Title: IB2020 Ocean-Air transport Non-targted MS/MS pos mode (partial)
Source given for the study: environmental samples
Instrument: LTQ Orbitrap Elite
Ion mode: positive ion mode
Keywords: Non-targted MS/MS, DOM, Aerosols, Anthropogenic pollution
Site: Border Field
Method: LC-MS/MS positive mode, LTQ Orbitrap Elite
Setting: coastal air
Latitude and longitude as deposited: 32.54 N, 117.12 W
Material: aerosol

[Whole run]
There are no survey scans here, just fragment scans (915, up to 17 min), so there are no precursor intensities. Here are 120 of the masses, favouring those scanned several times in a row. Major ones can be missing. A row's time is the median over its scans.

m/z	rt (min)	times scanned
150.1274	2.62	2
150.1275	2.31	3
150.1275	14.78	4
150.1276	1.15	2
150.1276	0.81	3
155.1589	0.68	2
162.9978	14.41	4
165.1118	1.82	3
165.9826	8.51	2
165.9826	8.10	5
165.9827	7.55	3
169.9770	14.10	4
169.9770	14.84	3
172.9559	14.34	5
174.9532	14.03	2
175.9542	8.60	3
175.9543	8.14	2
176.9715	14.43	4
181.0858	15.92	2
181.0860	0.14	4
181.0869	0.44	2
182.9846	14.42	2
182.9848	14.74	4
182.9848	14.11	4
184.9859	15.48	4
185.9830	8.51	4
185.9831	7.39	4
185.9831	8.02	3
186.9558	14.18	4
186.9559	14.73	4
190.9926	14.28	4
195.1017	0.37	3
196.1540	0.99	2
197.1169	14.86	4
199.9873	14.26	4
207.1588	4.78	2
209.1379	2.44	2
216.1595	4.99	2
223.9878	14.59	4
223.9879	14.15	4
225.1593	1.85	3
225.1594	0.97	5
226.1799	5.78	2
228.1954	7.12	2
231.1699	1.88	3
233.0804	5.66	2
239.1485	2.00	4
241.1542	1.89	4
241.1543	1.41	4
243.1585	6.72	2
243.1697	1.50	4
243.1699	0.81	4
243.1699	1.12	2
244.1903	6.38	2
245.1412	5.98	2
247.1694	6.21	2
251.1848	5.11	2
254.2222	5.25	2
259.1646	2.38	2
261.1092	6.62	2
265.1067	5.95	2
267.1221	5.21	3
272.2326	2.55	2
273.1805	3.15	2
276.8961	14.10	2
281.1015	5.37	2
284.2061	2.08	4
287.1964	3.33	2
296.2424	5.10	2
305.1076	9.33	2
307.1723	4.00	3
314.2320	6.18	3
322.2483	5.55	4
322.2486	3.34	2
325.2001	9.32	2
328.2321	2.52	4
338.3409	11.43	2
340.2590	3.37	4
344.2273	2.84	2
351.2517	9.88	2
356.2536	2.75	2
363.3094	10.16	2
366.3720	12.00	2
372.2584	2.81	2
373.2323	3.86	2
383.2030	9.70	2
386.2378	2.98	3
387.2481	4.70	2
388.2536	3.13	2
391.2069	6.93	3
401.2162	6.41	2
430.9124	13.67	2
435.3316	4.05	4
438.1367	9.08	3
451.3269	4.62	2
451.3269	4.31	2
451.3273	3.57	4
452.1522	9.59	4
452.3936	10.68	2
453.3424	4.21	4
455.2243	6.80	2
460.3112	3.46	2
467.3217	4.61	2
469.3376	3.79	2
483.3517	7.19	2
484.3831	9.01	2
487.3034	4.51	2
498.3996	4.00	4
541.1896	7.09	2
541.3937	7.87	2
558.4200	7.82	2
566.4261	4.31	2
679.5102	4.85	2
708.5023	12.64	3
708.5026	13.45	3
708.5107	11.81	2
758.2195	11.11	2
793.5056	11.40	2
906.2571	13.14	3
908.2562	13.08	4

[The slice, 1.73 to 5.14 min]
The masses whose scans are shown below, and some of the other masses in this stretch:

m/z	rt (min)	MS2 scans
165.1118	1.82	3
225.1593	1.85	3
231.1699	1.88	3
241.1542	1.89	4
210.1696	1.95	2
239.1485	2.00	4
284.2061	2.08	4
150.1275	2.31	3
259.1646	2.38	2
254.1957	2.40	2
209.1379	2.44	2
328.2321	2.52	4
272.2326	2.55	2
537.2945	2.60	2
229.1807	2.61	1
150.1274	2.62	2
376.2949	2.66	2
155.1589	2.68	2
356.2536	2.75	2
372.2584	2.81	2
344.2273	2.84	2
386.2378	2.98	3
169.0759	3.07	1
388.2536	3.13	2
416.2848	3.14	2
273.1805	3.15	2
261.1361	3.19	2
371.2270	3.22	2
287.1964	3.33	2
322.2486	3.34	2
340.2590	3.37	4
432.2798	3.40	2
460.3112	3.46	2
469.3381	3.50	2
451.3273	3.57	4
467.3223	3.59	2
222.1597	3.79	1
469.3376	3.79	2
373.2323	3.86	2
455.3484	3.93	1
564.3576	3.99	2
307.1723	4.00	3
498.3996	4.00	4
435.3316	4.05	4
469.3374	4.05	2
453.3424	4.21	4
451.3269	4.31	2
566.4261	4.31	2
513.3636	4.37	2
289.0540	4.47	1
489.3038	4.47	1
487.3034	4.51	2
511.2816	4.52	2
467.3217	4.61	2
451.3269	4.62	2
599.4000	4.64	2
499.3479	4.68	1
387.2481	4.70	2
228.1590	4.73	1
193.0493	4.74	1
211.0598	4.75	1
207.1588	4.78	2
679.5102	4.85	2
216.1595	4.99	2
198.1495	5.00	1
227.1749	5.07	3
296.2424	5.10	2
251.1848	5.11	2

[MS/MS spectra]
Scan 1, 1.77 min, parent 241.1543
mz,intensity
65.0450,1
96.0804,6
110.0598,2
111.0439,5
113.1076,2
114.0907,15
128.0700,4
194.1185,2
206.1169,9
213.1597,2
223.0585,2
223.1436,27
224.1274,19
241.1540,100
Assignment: Composition C12H21N2O3+; not identified further.
Peak formulas, by exact mass:
  241.1540 C12H21N2O3+ (precursor)
  224.1274 C12H18NO3+
  223.1436 C12H19N2O2+
  213.1597 C11H21N2O2+
  206.1169 C12H16NO2+
  128.0700 C6H10NO2+
  114.0907 C6H12NO+
  113.1076 C6H13N2+
  111.0439 C6H7O2+
  110.0598 C6H8NO+
  96.0804 C6H10N+

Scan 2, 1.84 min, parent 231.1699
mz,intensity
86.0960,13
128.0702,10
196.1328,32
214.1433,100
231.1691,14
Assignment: C11H23N2O3+; most likely C11H22N2O3 as [M+H]+. No structure assigned. Class: Fatty Acyls.
Possible structures for C11H22N2O3 [M+H]+ (probability):
  NC(=O)CCCCC(=O)NCCCCCO (in silico) (14%)
  none of these (86%)
Peak formulas, by exact mass:
  231.1691 C11H23N2O3+ (precursor)
  214.1433 C11H20NO3+
  196.1328 C11H18NO2+
  128.0702 C6H10NO2+
  86.0960 C5H12N+

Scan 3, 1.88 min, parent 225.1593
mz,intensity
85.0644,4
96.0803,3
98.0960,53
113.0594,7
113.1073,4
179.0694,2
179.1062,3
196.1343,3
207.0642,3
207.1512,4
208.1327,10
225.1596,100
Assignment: Composition C12H21N2O2+; not identified further.
Peak formulas, by exact mass:
  225.1596 C12H21N2O2+ (precursor)
  208.1327 C12H18NO2+
  179.1062 C11H15O2+
  113.1073 C6H13N2+
  113.0594 C6H9O2+
  98.0960 C6H12N+
  96.0803 C6H10N+
  85.0644 C5H9O+

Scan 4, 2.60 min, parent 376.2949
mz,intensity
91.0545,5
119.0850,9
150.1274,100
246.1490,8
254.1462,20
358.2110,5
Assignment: Small ions: 150.1274 C10H16N+, 119.0850 C9H11+. Tentative formulas, best first: C22H38N3O2+ 0.48. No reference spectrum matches.

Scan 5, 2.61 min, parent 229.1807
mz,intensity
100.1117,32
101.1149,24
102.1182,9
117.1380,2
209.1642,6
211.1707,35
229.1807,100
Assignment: Mass differences fit H2O to 211.1707. No formula scored well. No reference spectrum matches.

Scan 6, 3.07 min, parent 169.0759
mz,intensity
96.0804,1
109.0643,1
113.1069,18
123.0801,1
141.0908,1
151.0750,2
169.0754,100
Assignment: No formula scored well. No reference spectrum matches.

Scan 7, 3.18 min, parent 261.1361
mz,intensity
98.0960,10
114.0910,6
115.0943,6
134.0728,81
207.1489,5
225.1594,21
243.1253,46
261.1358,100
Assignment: Tentative composition C12H22ClN2O2+.
Peak formulas, by exact mass:
  261.1358 C12H22ClN2O2+ (precursor)
  243.1253 C12H20ClN2O+
  225.1594 C12H21N2O2+
  207.1489 C12H19N2O+
  134.0728 C6H13ClN+
  114.0910 C6H12NO+
  98.0960 C6H12N+

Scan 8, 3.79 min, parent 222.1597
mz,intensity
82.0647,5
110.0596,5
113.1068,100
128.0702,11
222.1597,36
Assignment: C12H20N3O+; most likely C12H19N3O as [M+H]+. No structure assigned.
Possible structures for C12H19N3O [M+H]+ (probability):
  CC(CCC#N)c1nc(CC(C)(C)C)no1 (13%)
  4-[3-(3-methylbutyl)-1,2,4-oxadiazol-5-yl]pentanenitrile, CC(C)CCc1noc(C(C)CCC#N)n1 (9%)
  none of these (78%)
Peak formulas, by exact mass:
  222.1597 C12H20N3O+ (precursor)
  113.1068 C6H13N2+
  110.0596 C6H8NO+
  82.0647 C5H8N+

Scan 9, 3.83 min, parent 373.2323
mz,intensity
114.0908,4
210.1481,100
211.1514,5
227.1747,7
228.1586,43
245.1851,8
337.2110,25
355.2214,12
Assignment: Tentatively O=C(O)CCCCC(=O)NCCCCCCNC(=O)CCCCC(=O)O (C18H32N2O6, [M+H]+).
Possible structures for C18H32N2O6 [M+H]+ (probability):
  O=C(O)CCCCC(=O)NCCCCCCNC(=O)CCCCC(=O)O (68%)
  CC1(C)OC(=O)N(CCCCCCN2C(=O)OC(C)(C)C2(C)O)C1(C)O (4%)
  none of these (28%)
Peak formulas, by exact mass:
  355.2214 C18H31N2O5+
  337.2110 C18H29N2O4+
  245.1851 C12H25N2O3+
  228.1586 C12H22NO3+
  227.1747 C12H23N2O2+
  210.1481 C12H20NO2+
  114.0908 C6H12NO+

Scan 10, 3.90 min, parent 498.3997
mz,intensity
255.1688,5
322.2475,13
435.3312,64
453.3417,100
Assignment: Mass differences fit C2H7N to 453.3417. No formula scored well. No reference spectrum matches.

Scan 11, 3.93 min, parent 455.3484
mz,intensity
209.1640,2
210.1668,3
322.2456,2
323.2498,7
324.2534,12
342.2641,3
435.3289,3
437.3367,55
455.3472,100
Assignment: Mass differences fit H2O to 437.3367. Tentative formulas, best first: C25H47N2O5+ 0.69. The first would be C25H46N2O5 as [M+H]+. Under C25H47N2O5+: assigned ions: 437.3367 C25H45N2O4+, 342.2641 C19H36NO4+, 324.2534 C19H34NO3+, 209.1640 C12H21N2O+. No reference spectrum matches.

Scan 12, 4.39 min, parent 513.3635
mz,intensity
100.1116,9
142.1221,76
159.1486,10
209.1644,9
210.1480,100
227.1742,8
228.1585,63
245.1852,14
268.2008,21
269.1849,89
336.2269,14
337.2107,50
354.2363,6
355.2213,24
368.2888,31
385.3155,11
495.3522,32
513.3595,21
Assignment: C26H49N4O6+; most likely C26H48N4O6 as [M+H]+. No structure assigned. Class: Fatty Acyls.
Peak formulas, by exact mass:
  513.3595 C26H49N4O6+ (precursor)
  495.3522 C26H47N4O5+
  385.3155 C20H41N4O3+
  368.2888 C20H38N3O3+
  355.2213 C18H31N2O5+
  354.2363 C18H32N3O4+
  337.2107 C18H29N2O4+
  336.2269 C18H30N3O3+
  269.1849 C14H25N2O3+
  268.2008 C14H26N3O2+
  245.1852 C12H25N2O3+
  228.1585 C12H22NO3+
  227.1742 C12H23N2O2+
  210.1480 C12H20NO2+
  209.1644 C12H21N2O+
  159.1486 C8H19N2O+
  142.1221 C8H16NO+
  100.1116 C6H14N+

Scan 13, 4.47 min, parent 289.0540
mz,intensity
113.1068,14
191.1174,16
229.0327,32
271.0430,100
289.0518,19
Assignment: C11H18BrN2O2+; most likely C11H17BrN2O2 as [M+H]+. No structure assigned.
Peak formulas, by exact mass:
  289.0518 C11H18BrN2O2+ (precursor)
  271.0430 C11H16BrN2O+
  229.0327 C9H14BrN2+
  191.1174 C11H15N2O+
  113.1068 C6H13N2+

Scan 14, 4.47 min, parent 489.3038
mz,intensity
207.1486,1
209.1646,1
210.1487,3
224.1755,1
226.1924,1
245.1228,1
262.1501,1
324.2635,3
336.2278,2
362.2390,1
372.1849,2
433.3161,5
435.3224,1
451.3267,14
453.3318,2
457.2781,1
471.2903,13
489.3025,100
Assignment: Tentative composition C24H42N4NaO5+. Another ion of the same compound would help confirm this.

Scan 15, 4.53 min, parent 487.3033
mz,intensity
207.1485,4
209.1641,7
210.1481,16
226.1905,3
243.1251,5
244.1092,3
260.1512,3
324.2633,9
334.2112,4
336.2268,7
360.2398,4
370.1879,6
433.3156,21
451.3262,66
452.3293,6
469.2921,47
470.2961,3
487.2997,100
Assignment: Mass differences fit H2O to 469.2921, HCl to 451.3262. No formula scored well. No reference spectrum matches.

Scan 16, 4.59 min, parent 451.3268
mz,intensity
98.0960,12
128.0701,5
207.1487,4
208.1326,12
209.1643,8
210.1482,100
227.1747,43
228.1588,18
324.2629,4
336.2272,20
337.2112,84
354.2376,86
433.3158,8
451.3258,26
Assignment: Composition C24H43N4O4+; not identified further. Class: Lactams.
Peak formulas, by exact mass:
  451.3258 C24H43N4O4+ (precursor)
  433.3158 C24H41N4O3+
  354.2376 C18H32N3O4+
  337.2112 C18H29N2O4+
  336.2272 C18H30N3O3+
  324.2629 C18H34N3O2+
  228.1588 C12H22NO3+
  227.1747 C12H23N2O2+
  210.1482 C12H20NO2+
  209.1643 C12H21N2O+
  208.1326 C12H18NO2+
  207.1487 C12H19N2O+
  128.0701 C6H10NO2+
  98.0960 C6H12N+

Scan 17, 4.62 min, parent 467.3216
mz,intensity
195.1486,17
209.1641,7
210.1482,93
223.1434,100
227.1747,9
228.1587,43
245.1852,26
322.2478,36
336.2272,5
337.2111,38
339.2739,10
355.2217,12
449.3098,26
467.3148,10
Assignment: Composition C24H43N4O5+; not identified further.
Peak formulas, by exact mass:
  449.3098 C24H41N4O4+
  355.2217 C18H31N2O5+
  339.2739 C18H35N4O2+
  337.2111 C18H29N2O4+
  336.2272 C18H30N3O3+
  322.2478 C18H32N3O2+
  245.1852 C12H25N2O3+
  228.1587 C12H22NO3+
  227.1747 C12H23N2O2+
  223.1434 C12H19N2O2+
  210.1482 C12H20NO2+
  209.1641 C12H21N2O+
  195.1486 C11H19N2O+

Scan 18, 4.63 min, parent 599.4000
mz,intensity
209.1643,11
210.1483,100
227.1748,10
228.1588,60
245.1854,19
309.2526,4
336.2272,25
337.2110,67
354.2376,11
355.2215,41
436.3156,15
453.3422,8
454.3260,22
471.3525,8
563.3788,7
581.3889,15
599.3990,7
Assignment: C30H55N4O8+; most likely C30H54N4O8 as [M+H]+. No structure assigned.
Possible structures for C30H54N4O8 [M+H]+ (probability):
  O=C(O)CCCCC(=O)NCCCCCCNC(=O)CCCCC(=O)NCCCCCCNC(=O)CCCCC(=O)O (in silico) (10%)
  none of these (90%)
Peak formulas, by exact mass:
  599.3990 C30H55N4O8+ (precursor)
  581.3889 C30H53N4O7+
  563.3788 C30H51N4O6+
  471.3525 C24H47N4O5+
  454.3260 C24H44N3O5+
  453.3422 C24H45N4O4+
  436.3156 C24H42N3O4+
  355.2215 C18H31N2O5+
  354.2376 C18H32N3O4+
  337.2110 C18H29N2O4+
  336.2272 C18H30N3O3+
  309.2526 C18H33N2O2+
  245.1854 C12H25N2O3+
  228.1588 C12H22NO3+
  227.1748 C12H23N2O2+
  210.1483 C12H20NO2+
  209.1643 C12H21N2O+

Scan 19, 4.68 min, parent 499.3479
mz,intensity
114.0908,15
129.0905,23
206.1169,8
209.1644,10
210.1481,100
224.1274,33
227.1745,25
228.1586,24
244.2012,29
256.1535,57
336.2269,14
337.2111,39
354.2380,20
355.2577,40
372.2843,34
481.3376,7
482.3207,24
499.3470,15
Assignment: C25H47N4O6+; most likely C25H46N4O6 as [M+H]+. No structure assigned. Class: Fatty Acyls.
Peak formulas, by exact mass:
  499.3470 C25H47N4O6+ (precursor)
  482.3207 C25H44N3O6+
  481.3376 C25H45N4O5+
  372.2843 C19H38N3O4+
  355.2577 C19H35N2O4+
  354.2380 C18H32N3O4+
  337.2111 C18H29N2O4+
  336.2269 C18H30N3O3+
  256.1535 C13H22NO4+
  244.2012 C12H26N3O2+
  228.1586 C12H22NO3+
  227.1745 C12H23N2O2+
  224.1274 C12H18NO3+
  210.1481 C12H20NO2+
  209.1644 C12H21N2O+
  206.1169 C12H16NO2+
  129.0905 C7H13O2+
  114.0908 C6H12NO+

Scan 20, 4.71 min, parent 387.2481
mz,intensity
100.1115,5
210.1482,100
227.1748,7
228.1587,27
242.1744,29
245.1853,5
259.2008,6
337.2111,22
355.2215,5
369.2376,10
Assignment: C19H35N2O6+; most likely C19H34N2O6 as [M+H]+. No structure assigned.
Peak formulas, by exact mass:
  369.2376 C19H33N2O5+
  355.2215 C18H31N2O5+
  337.2111 C18H29N2O4+
  259.2008 C13H27N2O3+
  245.1853 C12H25N2O3+
  242.1744 C13H24NO3+
  228.1587 C12H22NO3+
  227.1748 C12H23N2O2+
  210.1482 C12H20NO2+
  100.1115 C6H14N+

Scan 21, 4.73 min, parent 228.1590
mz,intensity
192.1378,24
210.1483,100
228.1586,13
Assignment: Composition C12H22NO3+; not identified further.
Peak formulas, by exact mass:
  228.1586 C12H22NO3+ (precursor)
  210.1483 C12H20NO2+
  192.1378 C12H18NO+

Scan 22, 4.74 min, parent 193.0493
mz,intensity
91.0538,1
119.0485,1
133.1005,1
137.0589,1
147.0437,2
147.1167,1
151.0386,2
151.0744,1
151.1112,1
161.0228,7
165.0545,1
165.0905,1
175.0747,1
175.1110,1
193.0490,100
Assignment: Composition C10H9O4+; not identified further.
Peak formulas, by exact mass:
  193.0490 C10H9O4+ (precursor)
  165.0545 C9H9O3+
  161.0228 C9H5O3+
  151.0386 C8H7O3+
  147.0437 C9H7O2+
  137.0589 C8H9O2+
  119.0485 C8H7O+
  91.0538 C7H7+

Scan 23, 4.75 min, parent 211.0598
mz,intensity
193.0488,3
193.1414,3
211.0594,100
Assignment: Composition C10H11O5+; not identified further. Another ion of the same compound would help confirm this.

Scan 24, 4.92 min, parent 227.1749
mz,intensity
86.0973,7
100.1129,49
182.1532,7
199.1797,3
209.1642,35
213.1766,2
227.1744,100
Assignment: Composition C12H23N2O2+; not identified further. A better scan would help confirm this.

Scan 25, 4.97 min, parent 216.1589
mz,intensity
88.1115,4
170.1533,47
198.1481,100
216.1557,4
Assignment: C11H22NO3+; most likely C11H21NO3 as [M+H]+. No structure assigned. Class: Fatty Acyls.
Possible structures for C11H21NO3 [M+H]+ (probability):
  6-oxo-6-(pentylamino)hexanoic acid, CCCCCNC(=O)CCCCC(=O)O (39%)
  6-(3-methylbutylamino)-6-oxohexanoic acid, CC(C)CCNC(=O)CCCCC(=O)O (19%)
  6-(2-methylbutylamino)-6-oxohexanoic acid, CCC(C)CNC(=O)CCCCC(=O)O (9%)
  none of these (33%)
Peak formulas, by exact mass:
  198.1481 C11H20NO2+
  170.1533 C10H20NO+
  88.1115 C5H14N+

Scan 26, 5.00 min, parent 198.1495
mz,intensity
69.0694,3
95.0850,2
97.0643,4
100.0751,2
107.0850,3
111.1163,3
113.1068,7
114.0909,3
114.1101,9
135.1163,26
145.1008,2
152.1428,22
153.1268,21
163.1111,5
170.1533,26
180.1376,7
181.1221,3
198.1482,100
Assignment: Composition C11H20NO2+; not identified further.
Possible structures for C11H19NO2 [M+H]+ (probability):
  azacyclododecane-2,12-dione, O=C1CCCCCCCCCC(=O)N1 (11%)
  none of these (89%)
Peak formulas, by exact mass:
  198.1482 C11H20NO2+ (precursor)
  181.1221 C11H17O2+
  180.1376 C11H18NO+
  170.1533 C10H20NO+
  163.1111 C11H15O+
  153.1268 C10H17O+
  152.1428 C10H18N+
  145.1008 C11H13+
  135.1163 C10H15+
  114.0909 C6H12NO+
  111.1163 C8H15+
  107.0850 C8H11+
  100.0751 C5H10NO+
  97.0643 C6H9O+
  95.0850 C7H11+
  69.0694 C5H9+

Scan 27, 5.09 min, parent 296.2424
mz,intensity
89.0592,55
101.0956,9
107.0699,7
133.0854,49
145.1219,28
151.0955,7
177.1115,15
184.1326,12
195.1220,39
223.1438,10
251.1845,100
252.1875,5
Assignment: C14H34NO5+; most likely C14H30O5 as [M+NH4]+. No structure assigned.
Possible structures for C14H30O5 [M+NH4]+ (probability):
  1-[2-[2-[2-(2-ethoxyethoxy)ethoxy]ethoxy]ethoxy]butane, CCCCOCCOCCOCCOCCOCC (36%)
  none of these (64%)
Peak formulas, by exact mass:
  251.1845 C12H27O5+
  195.1220 C8H19O5+
  151.0955 C6H15O4+
  145.1219 C8H17O2+
  133.0854 C6H13O3+
  107.0699 C4H11O3+
  101.0956 C6H13O+
  89.0592 C4H9O2+

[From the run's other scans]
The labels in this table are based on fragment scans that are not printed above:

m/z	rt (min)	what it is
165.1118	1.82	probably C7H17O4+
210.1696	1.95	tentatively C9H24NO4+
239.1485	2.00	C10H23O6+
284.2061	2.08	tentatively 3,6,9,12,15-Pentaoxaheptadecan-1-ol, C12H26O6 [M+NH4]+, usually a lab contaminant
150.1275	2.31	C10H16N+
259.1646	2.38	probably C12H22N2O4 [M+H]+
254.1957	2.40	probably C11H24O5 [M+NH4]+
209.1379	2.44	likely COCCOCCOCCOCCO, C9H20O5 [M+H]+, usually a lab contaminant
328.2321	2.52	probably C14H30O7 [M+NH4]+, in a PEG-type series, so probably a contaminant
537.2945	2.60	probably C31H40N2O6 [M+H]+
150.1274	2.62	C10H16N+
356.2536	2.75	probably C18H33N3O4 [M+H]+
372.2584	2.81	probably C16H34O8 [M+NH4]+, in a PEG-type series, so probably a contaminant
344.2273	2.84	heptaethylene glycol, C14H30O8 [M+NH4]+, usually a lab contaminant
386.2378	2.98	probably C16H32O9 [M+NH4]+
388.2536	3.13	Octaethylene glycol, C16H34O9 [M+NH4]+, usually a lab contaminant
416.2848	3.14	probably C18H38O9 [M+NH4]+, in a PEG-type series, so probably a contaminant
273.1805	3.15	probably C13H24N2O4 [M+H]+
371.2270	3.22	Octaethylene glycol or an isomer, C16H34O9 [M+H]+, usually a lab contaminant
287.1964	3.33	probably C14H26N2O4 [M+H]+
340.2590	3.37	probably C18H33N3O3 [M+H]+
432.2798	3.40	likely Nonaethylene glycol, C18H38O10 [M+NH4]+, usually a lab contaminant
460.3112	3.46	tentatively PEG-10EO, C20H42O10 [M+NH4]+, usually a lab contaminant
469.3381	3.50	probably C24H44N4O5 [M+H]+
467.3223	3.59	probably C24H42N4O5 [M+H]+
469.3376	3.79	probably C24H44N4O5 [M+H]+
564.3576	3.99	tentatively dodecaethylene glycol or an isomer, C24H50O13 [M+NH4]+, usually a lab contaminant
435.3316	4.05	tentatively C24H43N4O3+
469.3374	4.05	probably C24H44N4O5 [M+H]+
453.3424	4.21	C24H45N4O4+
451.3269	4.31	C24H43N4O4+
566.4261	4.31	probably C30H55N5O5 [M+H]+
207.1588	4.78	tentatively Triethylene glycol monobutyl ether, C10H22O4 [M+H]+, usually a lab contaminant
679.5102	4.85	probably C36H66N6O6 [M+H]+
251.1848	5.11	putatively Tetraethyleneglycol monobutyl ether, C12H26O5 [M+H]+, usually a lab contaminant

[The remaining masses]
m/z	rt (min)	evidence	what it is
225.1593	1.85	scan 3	C12H21N2O2+
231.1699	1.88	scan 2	probably C11H22N2O3 [M+H]+
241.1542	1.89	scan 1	C12H21N2O3+
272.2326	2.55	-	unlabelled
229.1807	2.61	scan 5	unlabelled
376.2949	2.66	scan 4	unlabelled
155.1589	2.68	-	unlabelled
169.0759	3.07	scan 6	unlabelled
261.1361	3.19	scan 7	tentatively C12H22ClN2O2+
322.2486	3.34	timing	probably [M+H-H2O]+ of the molecule that gives 340.2590 (C18H33N3O3)
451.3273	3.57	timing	probably [M+H-H2O]+ of the molecule that gives 469.3381 (C24H44N4O5)
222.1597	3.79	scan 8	probably C12H19N3O [M+H]+
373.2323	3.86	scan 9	tentatively O=C(O)CCCCC(=O)NCCCCCCNC(=O)CCCCC(=O)O, C18H32N2O6 [M+H]+, usually a lab contaminant
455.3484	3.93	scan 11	unlabelled
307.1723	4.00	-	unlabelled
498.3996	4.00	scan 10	unlabelled
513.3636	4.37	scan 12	probably C26H48N4O6 [M+H]+
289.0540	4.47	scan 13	probably C11H17BrN2O2 [M+H]+
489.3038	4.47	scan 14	tentatively C24H42N4NaO5+
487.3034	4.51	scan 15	unlabelled
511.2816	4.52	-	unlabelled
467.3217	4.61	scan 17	C24H43N4O5+
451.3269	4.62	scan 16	C24H43N4O4+
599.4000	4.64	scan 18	probably C30H54N4O8 [M+H]+
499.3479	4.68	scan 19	probably C25H46N4O6 [M+H]+
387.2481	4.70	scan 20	probably C19H34N2O6 [M+H]+
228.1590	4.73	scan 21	C12H22NO3+
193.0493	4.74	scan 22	C10H9O4+
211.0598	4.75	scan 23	probably C10H11O5+
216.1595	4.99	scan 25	probably C11H21NO3 [M+H]+
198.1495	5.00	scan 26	C11H20NO2+
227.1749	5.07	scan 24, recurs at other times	probably C12H23N2O2+ (perhaps background, or a peak's tail)
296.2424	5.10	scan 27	probably C14H30O5 [M+NH4]+

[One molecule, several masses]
- At 3.37 min, 2 masses probably come from one molecule, C18H33N3O3: 340.2590 [M+H]+ and 322.2486 [M+H-H2O]+.
- At 3.50 min, 2 masses probably come from one molecule, C24H44N4O5: 469.3381 [M+H]+ and 451.3273 [M+H-H2O]+.